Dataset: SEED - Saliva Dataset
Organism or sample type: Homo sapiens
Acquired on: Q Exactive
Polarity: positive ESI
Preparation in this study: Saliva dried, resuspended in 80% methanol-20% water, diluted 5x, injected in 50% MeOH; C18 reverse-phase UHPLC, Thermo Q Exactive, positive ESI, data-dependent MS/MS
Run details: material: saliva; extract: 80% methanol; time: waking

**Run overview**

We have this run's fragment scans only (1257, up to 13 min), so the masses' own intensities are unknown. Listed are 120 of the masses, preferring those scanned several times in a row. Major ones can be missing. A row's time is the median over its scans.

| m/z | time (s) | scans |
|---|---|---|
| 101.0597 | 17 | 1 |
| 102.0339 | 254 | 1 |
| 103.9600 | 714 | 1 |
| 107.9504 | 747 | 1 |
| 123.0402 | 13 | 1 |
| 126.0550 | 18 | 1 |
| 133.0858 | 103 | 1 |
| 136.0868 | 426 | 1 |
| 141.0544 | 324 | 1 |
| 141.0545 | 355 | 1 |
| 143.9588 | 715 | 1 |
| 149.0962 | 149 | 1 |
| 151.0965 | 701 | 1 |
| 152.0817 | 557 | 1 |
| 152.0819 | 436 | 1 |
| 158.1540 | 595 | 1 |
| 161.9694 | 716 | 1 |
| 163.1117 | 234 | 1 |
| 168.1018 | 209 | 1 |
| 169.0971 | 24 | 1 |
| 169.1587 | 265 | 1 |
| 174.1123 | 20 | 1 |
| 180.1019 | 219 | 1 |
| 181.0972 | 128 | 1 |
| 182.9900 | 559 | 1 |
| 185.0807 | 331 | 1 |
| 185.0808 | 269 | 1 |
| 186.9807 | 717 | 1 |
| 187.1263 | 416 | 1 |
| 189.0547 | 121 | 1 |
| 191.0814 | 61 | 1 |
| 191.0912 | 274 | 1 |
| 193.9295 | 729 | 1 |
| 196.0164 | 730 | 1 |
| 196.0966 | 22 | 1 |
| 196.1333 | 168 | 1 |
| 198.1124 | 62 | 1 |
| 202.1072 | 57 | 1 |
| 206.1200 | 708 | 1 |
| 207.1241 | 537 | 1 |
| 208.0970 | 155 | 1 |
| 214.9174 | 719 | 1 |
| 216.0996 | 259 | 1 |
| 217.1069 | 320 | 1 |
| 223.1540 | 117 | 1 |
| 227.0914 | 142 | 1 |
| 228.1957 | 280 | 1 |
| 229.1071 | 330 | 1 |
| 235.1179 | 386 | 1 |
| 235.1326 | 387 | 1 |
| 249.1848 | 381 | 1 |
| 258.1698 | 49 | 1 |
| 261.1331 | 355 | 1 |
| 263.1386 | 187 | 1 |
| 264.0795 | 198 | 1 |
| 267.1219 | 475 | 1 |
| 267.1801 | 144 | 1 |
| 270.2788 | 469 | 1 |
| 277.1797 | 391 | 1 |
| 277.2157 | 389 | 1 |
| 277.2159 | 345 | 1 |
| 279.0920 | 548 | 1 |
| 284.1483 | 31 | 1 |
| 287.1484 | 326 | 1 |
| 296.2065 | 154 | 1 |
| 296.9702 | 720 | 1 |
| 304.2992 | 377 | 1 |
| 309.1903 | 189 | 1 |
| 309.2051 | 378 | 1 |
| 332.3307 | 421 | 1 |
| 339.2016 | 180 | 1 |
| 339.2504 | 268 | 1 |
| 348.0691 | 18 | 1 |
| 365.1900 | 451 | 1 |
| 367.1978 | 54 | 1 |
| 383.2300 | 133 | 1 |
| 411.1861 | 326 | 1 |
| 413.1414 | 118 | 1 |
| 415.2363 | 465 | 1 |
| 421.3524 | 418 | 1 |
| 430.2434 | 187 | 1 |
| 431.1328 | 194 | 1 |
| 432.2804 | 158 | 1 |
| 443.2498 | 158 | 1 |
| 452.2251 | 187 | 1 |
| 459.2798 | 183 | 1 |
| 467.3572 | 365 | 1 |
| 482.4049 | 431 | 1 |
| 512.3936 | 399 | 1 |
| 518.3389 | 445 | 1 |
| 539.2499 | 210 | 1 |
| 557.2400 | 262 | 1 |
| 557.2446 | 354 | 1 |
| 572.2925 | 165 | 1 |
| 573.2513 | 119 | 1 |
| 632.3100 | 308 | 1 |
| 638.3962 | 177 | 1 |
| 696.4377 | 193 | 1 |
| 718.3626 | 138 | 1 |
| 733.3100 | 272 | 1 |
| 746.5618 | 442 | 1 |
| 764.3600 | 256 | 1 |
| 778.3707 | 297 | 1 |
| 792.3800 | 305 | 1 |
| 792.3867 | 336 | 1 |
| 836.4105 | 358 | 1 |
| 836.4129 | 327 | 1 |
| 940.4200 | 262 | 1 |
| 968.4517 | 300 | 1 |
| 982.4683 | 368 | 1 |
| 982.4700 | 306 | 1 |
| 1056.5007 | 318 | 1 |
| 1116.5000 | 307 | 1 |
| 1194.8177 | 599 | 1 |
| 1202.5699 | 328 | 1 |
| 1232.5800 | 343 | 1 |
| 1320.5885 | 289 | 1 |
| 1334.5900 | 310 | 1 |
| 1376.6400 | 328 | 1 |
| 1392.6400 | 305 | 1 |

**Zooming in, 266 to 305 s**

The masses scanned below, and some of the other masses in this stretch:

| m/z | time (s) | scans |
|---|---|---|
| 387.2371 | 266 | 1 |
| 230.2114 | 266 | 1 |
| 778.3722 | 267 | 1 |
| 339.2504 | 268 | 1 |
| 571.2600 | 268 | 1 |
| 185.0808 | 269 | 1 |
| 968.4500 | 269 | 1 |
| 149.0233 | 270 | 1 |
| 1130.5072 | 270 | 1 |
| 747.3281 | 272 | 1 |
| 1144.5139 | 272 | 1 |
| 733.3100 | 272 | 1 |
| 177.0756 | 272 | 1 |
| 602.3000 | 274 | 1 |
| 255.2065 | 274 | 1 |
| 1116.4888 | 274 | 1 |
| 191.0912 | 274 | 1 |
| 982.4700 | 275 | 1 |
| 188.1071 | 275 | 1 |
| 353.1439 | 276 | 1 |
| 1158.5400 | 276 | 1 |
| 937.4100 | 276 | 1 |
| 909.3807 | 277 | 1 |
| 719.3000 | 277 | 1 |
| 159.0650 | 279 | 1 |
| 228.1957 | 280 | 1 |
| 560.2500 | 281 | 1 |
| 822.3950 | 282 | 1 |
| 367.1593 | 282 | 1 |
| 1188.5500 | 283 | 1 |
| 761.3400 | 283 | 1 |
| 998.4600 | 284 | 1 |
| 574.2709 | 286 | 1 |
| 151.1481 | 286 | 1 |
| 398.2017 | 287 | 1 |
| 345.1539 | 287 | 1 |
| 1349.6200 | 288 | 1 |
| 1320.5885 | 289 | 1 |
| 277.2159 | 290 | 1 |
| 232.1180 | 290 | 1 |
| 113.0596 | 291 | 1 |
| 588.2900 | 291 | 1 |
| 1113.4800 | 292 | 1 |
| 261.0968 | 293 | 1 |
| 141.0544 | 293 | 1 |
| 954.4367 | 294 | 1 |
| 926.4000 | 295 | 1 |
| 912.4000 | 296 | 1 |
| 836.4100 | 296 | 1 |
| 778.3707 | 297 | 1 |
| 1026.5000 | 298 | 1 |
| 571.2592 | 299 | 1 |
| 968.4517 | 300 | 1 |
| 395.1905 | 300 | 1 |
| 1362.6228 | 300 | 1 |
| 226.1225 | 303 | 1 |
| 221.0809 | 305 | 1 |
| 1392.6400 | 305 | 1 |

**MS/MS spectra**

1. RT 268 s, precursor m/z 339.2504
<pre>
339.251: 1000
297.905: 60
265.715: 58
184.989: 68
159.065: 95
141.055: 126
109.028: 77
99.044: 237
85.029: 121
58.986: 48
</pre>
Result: Best ion formula, uncertain: C18H36NaO4+. A better scan would help confirm this.

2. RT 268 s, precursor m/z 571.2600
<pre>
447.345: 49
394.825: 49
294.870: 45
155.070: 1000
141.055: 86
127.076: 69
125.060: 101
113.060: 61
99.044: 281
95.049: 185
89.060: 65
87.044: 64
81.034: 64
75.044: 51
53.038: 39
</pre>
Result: Ion C24H43O15+, likely [M+H]+ of C24H42O15; structure open.
Structure candidates for C24H44O16 [M+H-H2O]+, most likely first:
  COCC1OC(OC2C(COC)OC(OC3C(COC)OC(O)C(OC)C3O)C(OC)C2O)C(OC)C(O)C1O 0.14
  COCC1OC(OC2C(COC)OC(OC3C(COC)OC(O)C(O)C3OC)C(O)C2OC)C(O)C(OC)C1O 0.06
  COC1C(O)OC(CO)C(OC2OC(CO)C(OC3OC(CO)C(O)C(OC)C3OC)C(OC)C2OC)C1OC 0.04
  something else 0.76
Fragment ions:
  75.044 = C3H7O2+
  81.034 = C5H5O+
  87.044 = C4H7O2+
  89.060 = C4H9O2+
  95.049 = C6H7O+
  99.044 = C5H7O2+
  113.060 = C6H9O2+
  125.060 = C7H9O2+
  127.076 = C7H11O2+
  141.055 = C7H9O3+
  155.070 = C8H11O3+

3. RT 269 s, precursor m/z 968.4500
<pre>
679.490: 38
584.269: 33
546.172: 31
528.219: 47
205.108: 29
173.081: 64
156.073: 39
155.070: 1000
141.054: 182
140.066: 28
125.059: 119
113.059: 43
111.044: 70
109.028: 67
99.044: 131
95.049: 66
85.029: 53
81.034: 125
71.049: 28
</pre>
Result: By mass alone: 155.070 C8H11O3+, 141.054 C7H9O3+, 111.044 C6H7O2+, 109.028 C6H5O2+, 99.044 C5H7O2+, 95.049 C6H7O+, 85.029 C4H5O2+, 81.034 C5H5O+. No formula scored well. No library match.

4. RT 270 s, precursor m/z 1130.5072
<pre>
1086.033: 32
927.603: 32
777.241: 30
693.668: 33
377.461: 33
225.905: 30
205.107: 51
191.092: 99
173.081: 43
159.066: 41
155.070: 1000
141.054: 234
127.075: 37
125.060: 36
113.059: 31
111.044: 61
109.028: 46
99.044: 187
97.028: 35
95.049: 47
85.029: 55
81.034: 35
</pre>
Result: Ion C46H84NO30+, likely [2M+NH4]+ of C23H40O15; structure open. This ion alone may not settle the call.
Fragment ions:
  85.029 = C4H5O2+
  95.049 = C6H7O+
  99.044 = C5H7O2+
  109.028 = C6H5O2+
  111.044 = C6H7O2+
  141.054 = C7H9O3+
  155.070 = C8H11O3+
  159.066 = C7H11O4+
  173.081 = C8H13O4+
  191.092 = C8H15O5+
  205.107 = C9H17O5+

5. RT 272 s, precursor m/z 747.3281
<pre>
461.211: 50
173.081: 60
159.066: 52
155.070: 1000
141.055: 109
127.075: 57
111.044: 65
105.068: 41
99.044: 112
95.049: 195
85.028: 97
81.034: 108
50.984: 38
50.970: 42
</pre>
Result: Best ion formula, uncertain: C31H55O20+. This ion alone may not settle the call.
Fragment ions:
  81.034 = C5H5O+
  85.028 = C4H5O2+
  95.049 = C6H7O+
  99.044 = C5H7O2+
  111.044 = C6H7O2+
  127.075 = C7H11O2+
  141.055 = C7H9O3+
  155.070 = C8H11O3+
  159.066 = C7H11O4+
  173.081 = C8H13O4+

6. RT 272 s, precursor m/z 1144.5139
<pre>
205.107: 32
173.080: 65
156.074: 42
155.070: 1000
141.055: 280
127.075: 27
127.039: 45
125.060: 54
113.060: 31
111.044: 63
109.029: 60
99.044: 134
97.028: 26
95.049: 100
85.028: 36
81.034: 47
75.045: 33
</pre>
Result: Best ion formula, uncertain: C54H82NO25+. This ion alone may not settle the call.
Fragment ions:
  81.034 = C5H5O+
  95.049 = C6H7O+
  99.044 = C5H7O2+
  109.029 = C6H5O2+
  111.044 = C6H7O2+
  125.060 = C7H9O2+
  127.039 = C6H7O3+
  141.055 = C7H9O3+
  155.070 = C8H11O3+
  173.080 = C8H13O4+

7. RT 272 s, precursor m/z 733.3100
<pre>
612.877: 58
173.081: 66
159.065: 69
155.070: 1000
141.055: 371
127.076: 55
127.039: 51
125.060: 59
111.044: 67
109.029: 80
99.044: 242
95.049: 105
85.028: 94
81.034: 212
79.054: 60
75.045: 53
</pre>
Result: By mass alone: 173.081 C8H13O4+, 155.070 C8H11O3+, 141.055 C7H9O3+, 127.076 C7H11O2+, 127.039 C6H7O3+, 125.060 C7H9O2+, 111.044 C6H7O2+, 109.029 C6H5O2+, 99.044 C5H7O2+, 95.049 C6H7O+, 85.028 C4H5O2+, 81.034 C5H5O+, 79.054 C6H7+, 75.045 C3H7O2+. No formula scored well. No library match.

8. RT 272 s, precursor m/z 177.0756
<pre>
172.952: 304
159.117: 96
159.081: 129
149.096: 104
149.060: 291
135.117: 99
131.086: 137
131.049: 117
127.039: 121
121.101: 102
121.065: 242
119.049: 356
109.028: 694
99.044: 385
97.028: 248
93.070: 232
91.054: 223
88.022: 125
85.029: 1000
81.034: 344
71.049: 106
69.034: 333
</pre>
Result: The ion is C7H13O5+.
Structure candidates, most likely first:
  4-methoxy-6,8-dioxabicyclo[3.2.1]octane-2,3-diol, COC1C2OCC(O2)C(O)C1O as [M+H]+ 0.20
  2-methoxy-6,8-dioxabicyclo[3.2.1]octane-3,4-diol, COC1C2COC(O2)C(O)C1O as [M+H]+ 0.04
  3-methoxy-6,8-dioxabicyclo[3.2.1]octane-2,4-diol, COC1C(O)C2COC(O2)C1O as [M+H]+ 0.04
  6-O-Methyl-galactopyranose, COCC1OC(O)C(O)C(O)C1O as [M+H-H2O]+ 0.04
  5-methoxy-7-oxabicyclo[4.1.0]heptane-2,3,4-triol, COC1C(O)C(O)C(O)C2OC12 as [M+H]+ 0.04
  something else 0.64
Fragment ions:
  69.034 = C4H5O+ (loss of C3H8O4)
  71.049 = C4H7O+ (loss of C3H6O4)
  81.034 = C5H5O+
  85.029 = C4H5O2+ (loss of C3H8O3)
  97.028 = C5H5O2+
  99.044 = C5H7O2+ (loss of C2H6O3)
  109.028 = C6H5O2+
  127.039 = C6H7O3+

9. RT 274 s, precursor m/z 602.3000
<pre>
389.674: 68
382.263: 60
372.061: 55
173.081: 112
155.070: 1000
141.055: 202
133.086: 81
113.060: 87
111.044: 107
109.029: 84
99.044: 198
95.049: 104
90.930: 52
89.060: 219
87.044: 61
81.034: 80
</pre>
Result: Ion C25H48NO15+, likely [M+NH4]+ of C25H44O15; structure open.
Fragment ions:
  81.034 = C5H5O+
  87.044 = C4H7O2+
  89.060 = C4H9O2+
  95.049 = C6H7O+
  99.044 = C5H7O2+
  109.029 = C6H5O2+
  111.044 = C6H7O2+
  113.060 = C6H9O2+
  133.086 = C6H13O3+
  141.055 = C7H9O3+
  155.070 = C8H11O3+
  173.081 = C8H13O4+

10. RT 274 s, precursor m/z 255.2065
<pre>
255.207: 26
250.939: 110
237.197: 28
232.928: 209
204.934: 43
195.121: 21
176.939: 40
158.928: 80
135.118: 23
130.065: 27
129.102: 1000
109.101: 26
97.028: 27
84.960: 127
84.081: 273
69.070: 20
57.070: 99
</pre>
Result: The ion is C14H27N2O2+. Likely class: Carboxylic acids and derivatives.
Fragment ions:
  57.070 = C4H9+ (loss of C10H18N2O2)
  84.081 = C5H10N+ (loss of C9H17NO2)
  129.102 = C6H13N2O+ (loss of C8H14O)
  255.207 = precursor

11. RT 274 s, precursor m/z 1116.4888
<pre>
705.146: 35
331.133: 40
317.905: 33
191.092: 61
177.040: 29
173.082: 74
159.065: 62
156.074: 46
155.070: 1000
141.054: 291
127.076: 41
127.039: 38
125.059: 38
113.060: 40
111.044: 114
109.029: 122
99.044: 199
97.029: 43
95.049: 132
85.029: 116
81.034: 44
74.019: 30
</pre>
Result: By mass alone: 155.070 C8H11O3+, 141.054 C7H9O3+, 111.044 C6H7O2+, 109.029 C6H5O2+, 99.044 C5H7O2+, 95.049 C6H7O+, 85.029 C4H5O2+. No formula scored well. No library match.

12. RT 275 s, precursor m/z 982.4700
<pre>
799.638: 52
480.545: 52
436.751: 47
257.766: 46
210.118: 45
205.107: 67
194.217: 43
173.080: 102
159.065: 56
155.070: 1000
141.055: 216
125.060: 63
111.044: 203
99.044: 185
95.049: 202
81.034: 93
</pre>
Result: By mass alone: 155.070 C8H11O3+, 141.055 C7H9O3+, 125.060 C7H9O2+, 111.044 C6H7O2+, 99.044 C5H7O2+, 95.049 C6H7O+, 81.034 C5H5O+. No formula scored well. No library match.

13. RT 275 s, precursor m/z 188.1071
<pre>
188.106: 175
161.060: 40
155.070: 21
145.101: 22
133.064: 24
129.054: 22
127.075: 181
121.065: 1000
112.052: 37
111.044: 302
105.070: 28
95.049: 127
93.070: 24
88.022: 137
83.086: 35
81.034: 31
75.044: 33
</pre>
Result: Best ion formula, uncertain: C12H14NO+.
Fragment ions:
  95.049 = C6H7O+ (loss of C6H7N)
  121.065 = C8H9O+ (loss of C4H5N)
  188.106 = precursor

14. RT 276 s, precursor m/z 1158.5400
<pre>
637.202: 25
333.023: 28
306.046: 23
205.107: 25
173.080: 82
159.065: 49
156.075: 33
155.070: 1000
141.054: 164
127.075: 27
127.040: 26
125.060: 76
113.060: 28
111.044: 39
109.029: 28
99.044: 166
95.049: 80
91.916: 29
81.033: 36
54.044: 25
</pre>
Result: Best ion formula, uncertain: C48H88NO30+.
Fragment ions:
  95.049 = C6H7O+
  99.044 = C5H7O2+
  125.060 = C7H9O2+
  141.054 = C7H9O3+
  155.070 = C8H11O3+
  159.065 = C7H11O4+
  173.080 = C8H13O4+

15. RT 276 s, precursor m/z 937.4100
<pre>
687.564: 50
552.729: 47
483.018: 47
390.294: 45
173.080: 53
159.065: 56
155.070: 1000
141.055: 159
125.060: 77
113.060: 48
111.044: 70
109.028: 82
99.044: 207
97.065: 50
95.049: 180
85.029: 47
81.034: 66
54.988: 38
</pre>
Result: By mass alone: 159.065 C7H11O4+, 155.070 C8H11O3+, 141.055 C7H9O3+, 125.060 C7H9O2+, 111.044 C6H7O2+, 99.044 C5H7O2+, 95.049 C6H7O+, 81.034 C5H5O+. No formula scored well. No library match.

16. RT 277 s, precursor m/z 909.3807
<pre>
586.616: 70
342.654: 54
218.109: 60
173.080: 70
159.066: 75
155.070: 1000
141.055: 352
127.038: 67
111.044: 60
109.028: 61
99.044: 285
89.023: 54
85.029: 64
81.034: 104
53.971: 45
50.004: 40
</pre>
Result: By mass alone: 155.070 C8H11O3+, 141.055 C7H9O3+, 109.028 C6H5O2+, 99.044 C5H7O2+, 89.023 C3H5O3+, 85.029 C4H5O2+, 81.034 C5H5O+. No formula scored well. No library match.

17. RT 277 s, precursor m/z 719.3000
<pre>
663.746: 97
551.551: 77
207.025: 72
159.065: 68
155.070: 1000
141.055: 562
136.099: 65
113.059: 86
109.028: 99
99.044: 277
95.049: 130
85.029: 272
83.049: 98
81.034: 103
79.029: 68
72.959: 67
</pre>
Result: By mass alone: 159.065 C7H11O4+, 155.070 C8H11O3+, 141.055 C7H9O3+, 113.059 C6H9O2+, 109.028 C6H5O2+, 99.044 C5H7O2+, 95.049 C6H7O+, 85.029 C4H5O2+, 83.049 C5H7O+, 81.034 C5H5O+, 79.029 C4H3N2+. No formula scored well. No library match.

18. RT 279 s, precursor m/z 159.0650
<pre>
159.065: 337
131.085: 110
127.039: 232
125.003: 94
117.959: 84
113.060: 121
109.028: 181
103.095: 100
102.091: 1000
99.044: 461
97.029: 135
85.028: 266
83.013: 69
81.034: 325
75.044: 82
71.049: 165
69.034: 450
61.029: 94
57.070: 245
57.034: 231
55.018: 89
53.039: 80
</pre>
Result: Ion C7H11O4+, likely [M+H]+ of C7H10O4; structure open.
Fragment ions:
  53.039 = C4H5+ (loss of C3H6O4)
  55.018 = C3H3O+ (loss of C4H8O3)
  57.034 = C3H5O+ (loss of C4H6O3)
  57.070 = C4H9+ (loss of C3H2O4)
  61.029 = C2H5O2+ (loss of C5H6O2)
  69.034 = C4H5O+ (loss of C3H6O3)
  71.049 = C4H7O+ (loss of C3H4O3)
  75.044 = C3H7O2+ (loss of C4H4O2)
  81.034 = C5H5O+ (loss of C2H6O3)
  83.013 = C4H3O2+ (loss of C3H8O2)
  85.028 = C4H5O2+ (loss of C3H6O2)
  97.029 = C5H5O2+ (loss of C2H6O2)
  99.044 = C5H7O2+ (loss of C2H4O2)
  109.028 = C6H5O2+
  113.060 = C6H9O2+ (loss of CH2O2)
  127.039 = C6H7O3+ (loss of CH4O)
  159.065 = precursor

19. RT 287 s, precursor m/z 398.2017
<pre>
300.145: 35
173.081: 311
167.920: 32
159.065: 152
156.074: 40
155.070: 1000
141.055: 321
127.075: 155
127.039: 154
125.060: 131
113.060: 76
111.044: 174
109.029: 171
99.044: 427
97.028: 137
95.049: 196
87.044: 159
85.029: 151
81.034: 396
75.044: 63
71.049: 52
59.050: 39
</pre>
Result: Ion C16H32NO10+, likely [M+NH4]+ of C16H28O10; structure open.
Fragment ions:
  71.049 = C4H7O+
  75.044 = C3H7O2+
  81.034 = C5H5O+
  85.029 = C4H5O2+
  87.044 = C4H7O2+
  95.049 = C6H7O+
  97.028 = C5H5O2+
  99.044 = C5H7O2+
  109.029 = C6H5O2+
  111.044 = C6H7O2+
  113.060 = C6H9O2+
  125.060 = C7H9O2+
  127.039 = C6H7O3+
  127.075 = C7H11O2+
  141.055 = C7H9O3+
  155.070 = C8H11O3+
  159.065 = C7H11O4+
  173.081 = C8H13O4+

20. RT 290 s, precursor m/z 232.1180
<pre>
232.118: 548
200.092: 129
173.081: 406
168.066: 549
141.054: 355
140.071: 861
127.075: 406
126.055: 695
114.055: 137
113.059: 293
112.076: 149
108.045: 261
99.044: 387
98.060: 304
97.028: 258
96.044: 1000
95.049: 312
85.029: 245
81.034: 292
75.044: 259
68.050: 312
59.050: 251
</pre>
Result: Best ion formula, uncertain: C10H18NO5+.
Fragment ions:
  59.050 = C3H7O+ (loss of C7H11NO4)
  68.050 = C4H6N+ (loss of C6H12O5)
  75.044 = C3H7O2+ (loss of C7H11NO3)
  81.034 = C5H5O+ (loss of C5H13NO4)
  85.029 = C4H5O2+ (loss of C6H13NO3)
  95.049 = C6H7O+ (loss of C4H11NO4)
  96.044 = C5H6NO+ (loss of C5H12O4)
  97.028 = C5H5O2+ (loss of C5H13NO3)
  98.060 = C5H8NO+ (loss of C5H10O4)
  99.044 = C5H7O2+ (loss of C5H11NO3)
  108.045 = C6H6NO+
  112.076 = C6H10NO+ (loss of C4H8O4)
  113.059 = C6H9O2+ (loss of C4H9NO3)
  114.055 = C5H8NO2+ (loss of C5H10O3)
  126.055 = C6H8NO2+ (loss of C4H10O3)
  127.075 = C7H11O2+ (loss of C3H7NO3)
  140.071 = C7H10NO2+ (loss of C3H8O3)
  141.054 = C7H9O3+ (loss of C3H9NO2)
  168.066 = C8H10NO3+
  173.081 = C8H13O4+ (loss of C2H5NO)
  200.092 = C9H14NO4+ (loss of CH4O)
  232.118 = precursor

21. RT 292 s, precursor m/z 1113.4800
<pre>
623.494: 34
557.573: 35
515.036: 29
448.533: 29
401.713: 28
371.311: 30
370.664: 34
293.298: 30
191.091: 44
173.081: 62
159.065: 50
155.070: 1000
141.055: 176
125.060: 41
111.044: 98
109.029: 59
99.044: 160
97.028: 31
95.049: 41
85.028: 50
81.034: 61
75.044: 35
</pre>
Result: The ion is C46H81O30+. This ion alone may not settle the call.
Fragment ions:
  81.034 = C5H5O+
  85.028 = C4H5O2+
  95.049 = C6H7O+
  99.044 = C5H7O2+
  109.029 = C6H5O2+
  111.044 = C6H7O2+
  125.060 = C7H9O2+
  141.055 = C7H9O3+
  155.070 = C8H11O3+
  159.065 = C7H11O4+
  173.081 = C8H13O4+
  191.091 = C8H15O5+

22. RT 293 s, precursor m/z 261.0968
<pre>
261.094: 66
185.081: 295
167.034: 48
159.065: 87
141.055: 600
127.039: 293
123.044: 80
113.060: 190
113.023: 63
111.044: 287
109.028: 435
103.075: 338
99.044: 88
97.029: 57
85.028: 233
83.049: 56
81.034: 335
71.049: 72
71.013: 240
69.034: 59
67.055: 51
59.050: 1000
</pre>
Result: The ion is C11H17O7+.
Fragment ions:
  59.050 = C3H7O+
  67.055 = C5H7+ (loss of C6H10O7)
  69.034 = C4H5O+ (loss of C7H12O6)
  71.013 = C3H3O2+ (loss of C8H14O5)
  71.049 = C4H7O+ (loss of C7H10O6)
  81.034 = C5H5O+ (loss of C6H12O6)
  83.049 = C5H7O+ (loss of C6H10O6)
  85.028 = C4H5O2+ (loss of C7H12O5)
  97.029 = C5H5O2+ (loss of C6H12O5)
  99.044 = C5H7O2+ (loss of C6H10O5)
  103.075 = C5H11O2+ (loss of C6H6O5)
  109.028 = C6H5O2+ (loss of C5H12O5)
  111.044 = C6H7O2+ (loss of C5H10O5)
  113.023 = C5H5O3+ (loss of C6H12O4)
  113.060 = C6H9O2+ (loss of C5H8O5)
  123.044 = C7H7O2+ (loss of C4H10O5)
  127.039 = C6H7O3+ (loss of C5H10O4)
  141.055 = C7H9O3+ (loss of C4H8O4)
  159.065 = C7H11O4+ (loss of C4H6O3)
  167.034 = C8H7O4+
  185.081 = C9H13O4+ (loss of C2H4O3)
  261.094 = precursor

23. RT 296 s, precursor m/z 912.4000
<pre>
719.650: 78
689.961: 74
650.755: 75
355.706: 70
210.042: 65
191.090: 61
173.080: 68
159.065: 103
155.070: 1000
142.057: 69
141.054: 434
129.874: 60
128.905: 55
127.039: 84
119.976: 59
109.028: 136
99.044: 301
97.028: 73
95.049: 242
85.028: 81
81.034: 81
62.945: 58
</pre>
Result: By mass alone: 159.065 C7H11O4+, 155.070 C8H11O3+, 127.039 C6H7O3+, 109.028 C6H5O2+, 99.044 C5H7O2+, 97.028 C5H5O2+, 95.049 C6H7O+, 85.028 C4H5O2+, 81.034 C5H5O+. No formula scored well. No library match.

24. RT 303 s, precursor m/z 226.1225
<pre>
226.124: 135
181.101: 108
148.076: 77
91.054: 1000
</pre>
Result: The ion is C15H16NO+.
Fragment ions:
  91.054 = C7H7+ (loss of C8H9NO)
  148.076 = C9H10NO+ (loss of C6H6)
  181.101 = C14H13+ (loss of CH3NO)
  226.124 = precursor

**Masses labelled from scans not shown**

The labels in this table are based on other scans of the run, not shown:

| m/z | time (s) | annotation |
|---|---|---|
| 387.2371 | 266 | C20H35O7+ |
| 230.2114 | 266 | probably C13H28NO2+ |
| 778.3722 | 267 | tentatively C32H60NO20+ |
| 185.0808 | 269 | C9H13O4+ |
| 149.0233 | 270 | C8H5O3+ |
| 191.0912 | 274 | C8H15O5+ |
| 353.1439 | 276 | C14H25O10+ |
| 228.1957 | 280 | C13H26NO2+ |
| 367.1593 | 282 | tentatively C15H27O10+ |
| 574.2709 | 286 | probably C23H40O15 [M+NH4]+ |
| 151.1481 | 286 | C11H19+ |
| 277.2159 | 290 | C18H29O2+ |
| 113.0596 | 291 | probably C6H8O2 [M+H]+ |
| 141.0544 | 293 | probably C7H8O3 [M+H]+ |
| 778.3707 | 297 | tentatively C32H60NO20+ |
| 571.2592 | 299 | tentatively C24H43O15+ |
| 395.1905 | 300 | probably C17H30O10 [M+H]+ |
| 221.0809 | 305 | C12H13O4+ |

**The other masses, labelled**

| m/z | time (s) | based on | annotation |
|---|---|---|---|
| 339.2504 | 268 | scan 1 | tentatively C18H36NaO4+ |
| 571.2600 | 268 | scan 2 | probably C24H42O15 [M+H]+ |
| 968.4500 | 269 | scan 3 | unknown |
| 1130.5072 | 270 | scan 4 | probably C23H40O15 [2M+NH4]+ |
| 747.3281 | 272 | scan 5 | tentatively C31H55O20+ |
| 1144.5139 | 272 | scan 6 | tentatively C54H82NO25+ |
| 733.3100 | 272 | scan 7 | unknown |
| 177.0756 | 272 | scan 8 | C7H13O5+ |
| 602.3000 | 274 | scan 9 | probably C25H44O15 [M+NH4]+ |
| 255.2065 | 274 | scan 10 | C14H27N2O2+ |
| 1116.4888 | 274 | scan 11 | unknown |
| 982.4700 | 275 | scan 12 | unknown |
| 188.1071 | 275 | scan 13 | tentatively C12H14NO+ |
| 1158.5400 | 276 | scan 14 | tentatively C48H88NO30+ |
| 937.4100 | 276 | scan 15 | unknown |
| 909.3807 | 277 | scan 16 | unknown |
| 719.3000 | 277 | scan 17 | unknown |
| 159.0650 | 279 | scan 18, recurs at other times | probably C7H10O4 [M+H]+ (perhaps background, or a peak's tail) |
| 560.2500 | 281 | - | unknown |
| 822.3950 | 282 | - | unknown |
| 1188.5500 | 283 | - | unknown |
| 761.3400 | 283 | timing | probably [2M+H]+ of the molecule that gives 398.2017 (C16H28O10) |
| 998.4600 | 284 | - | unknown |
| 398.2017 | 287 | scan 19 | probably C16H28O10 [M+NH4]+ |
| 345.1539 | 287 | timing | probably [M+H-2H2O]+ of the molecule that gives 398.2017 (C16H28O10) |
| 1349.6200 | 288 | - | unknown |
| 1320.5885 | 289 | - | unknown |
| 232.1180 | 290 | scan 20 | tentatively C10H18NO5+ |
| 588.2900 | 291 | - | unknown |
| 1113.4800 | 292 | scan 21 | probably C46H81O30+ |
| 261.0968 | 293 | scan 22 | C11H17O7+ |
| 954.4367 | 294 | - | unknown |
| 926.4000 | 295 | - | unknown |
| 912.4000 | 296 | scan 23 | unknown |
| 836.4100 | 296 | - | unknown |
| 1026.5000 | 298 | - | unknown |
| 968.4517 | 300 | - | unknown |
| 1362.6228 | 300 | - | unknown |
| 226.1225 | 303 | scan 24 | C15H16NO+ |
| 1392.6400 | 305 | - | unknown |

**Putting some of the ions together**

- At 287 s, 3 masses probably come from one molecule, C16H28O10: 398.2017 [M+NH4]+, 345.1539 [M+H-2H2O]+ and 761.3400 [2M+H]+.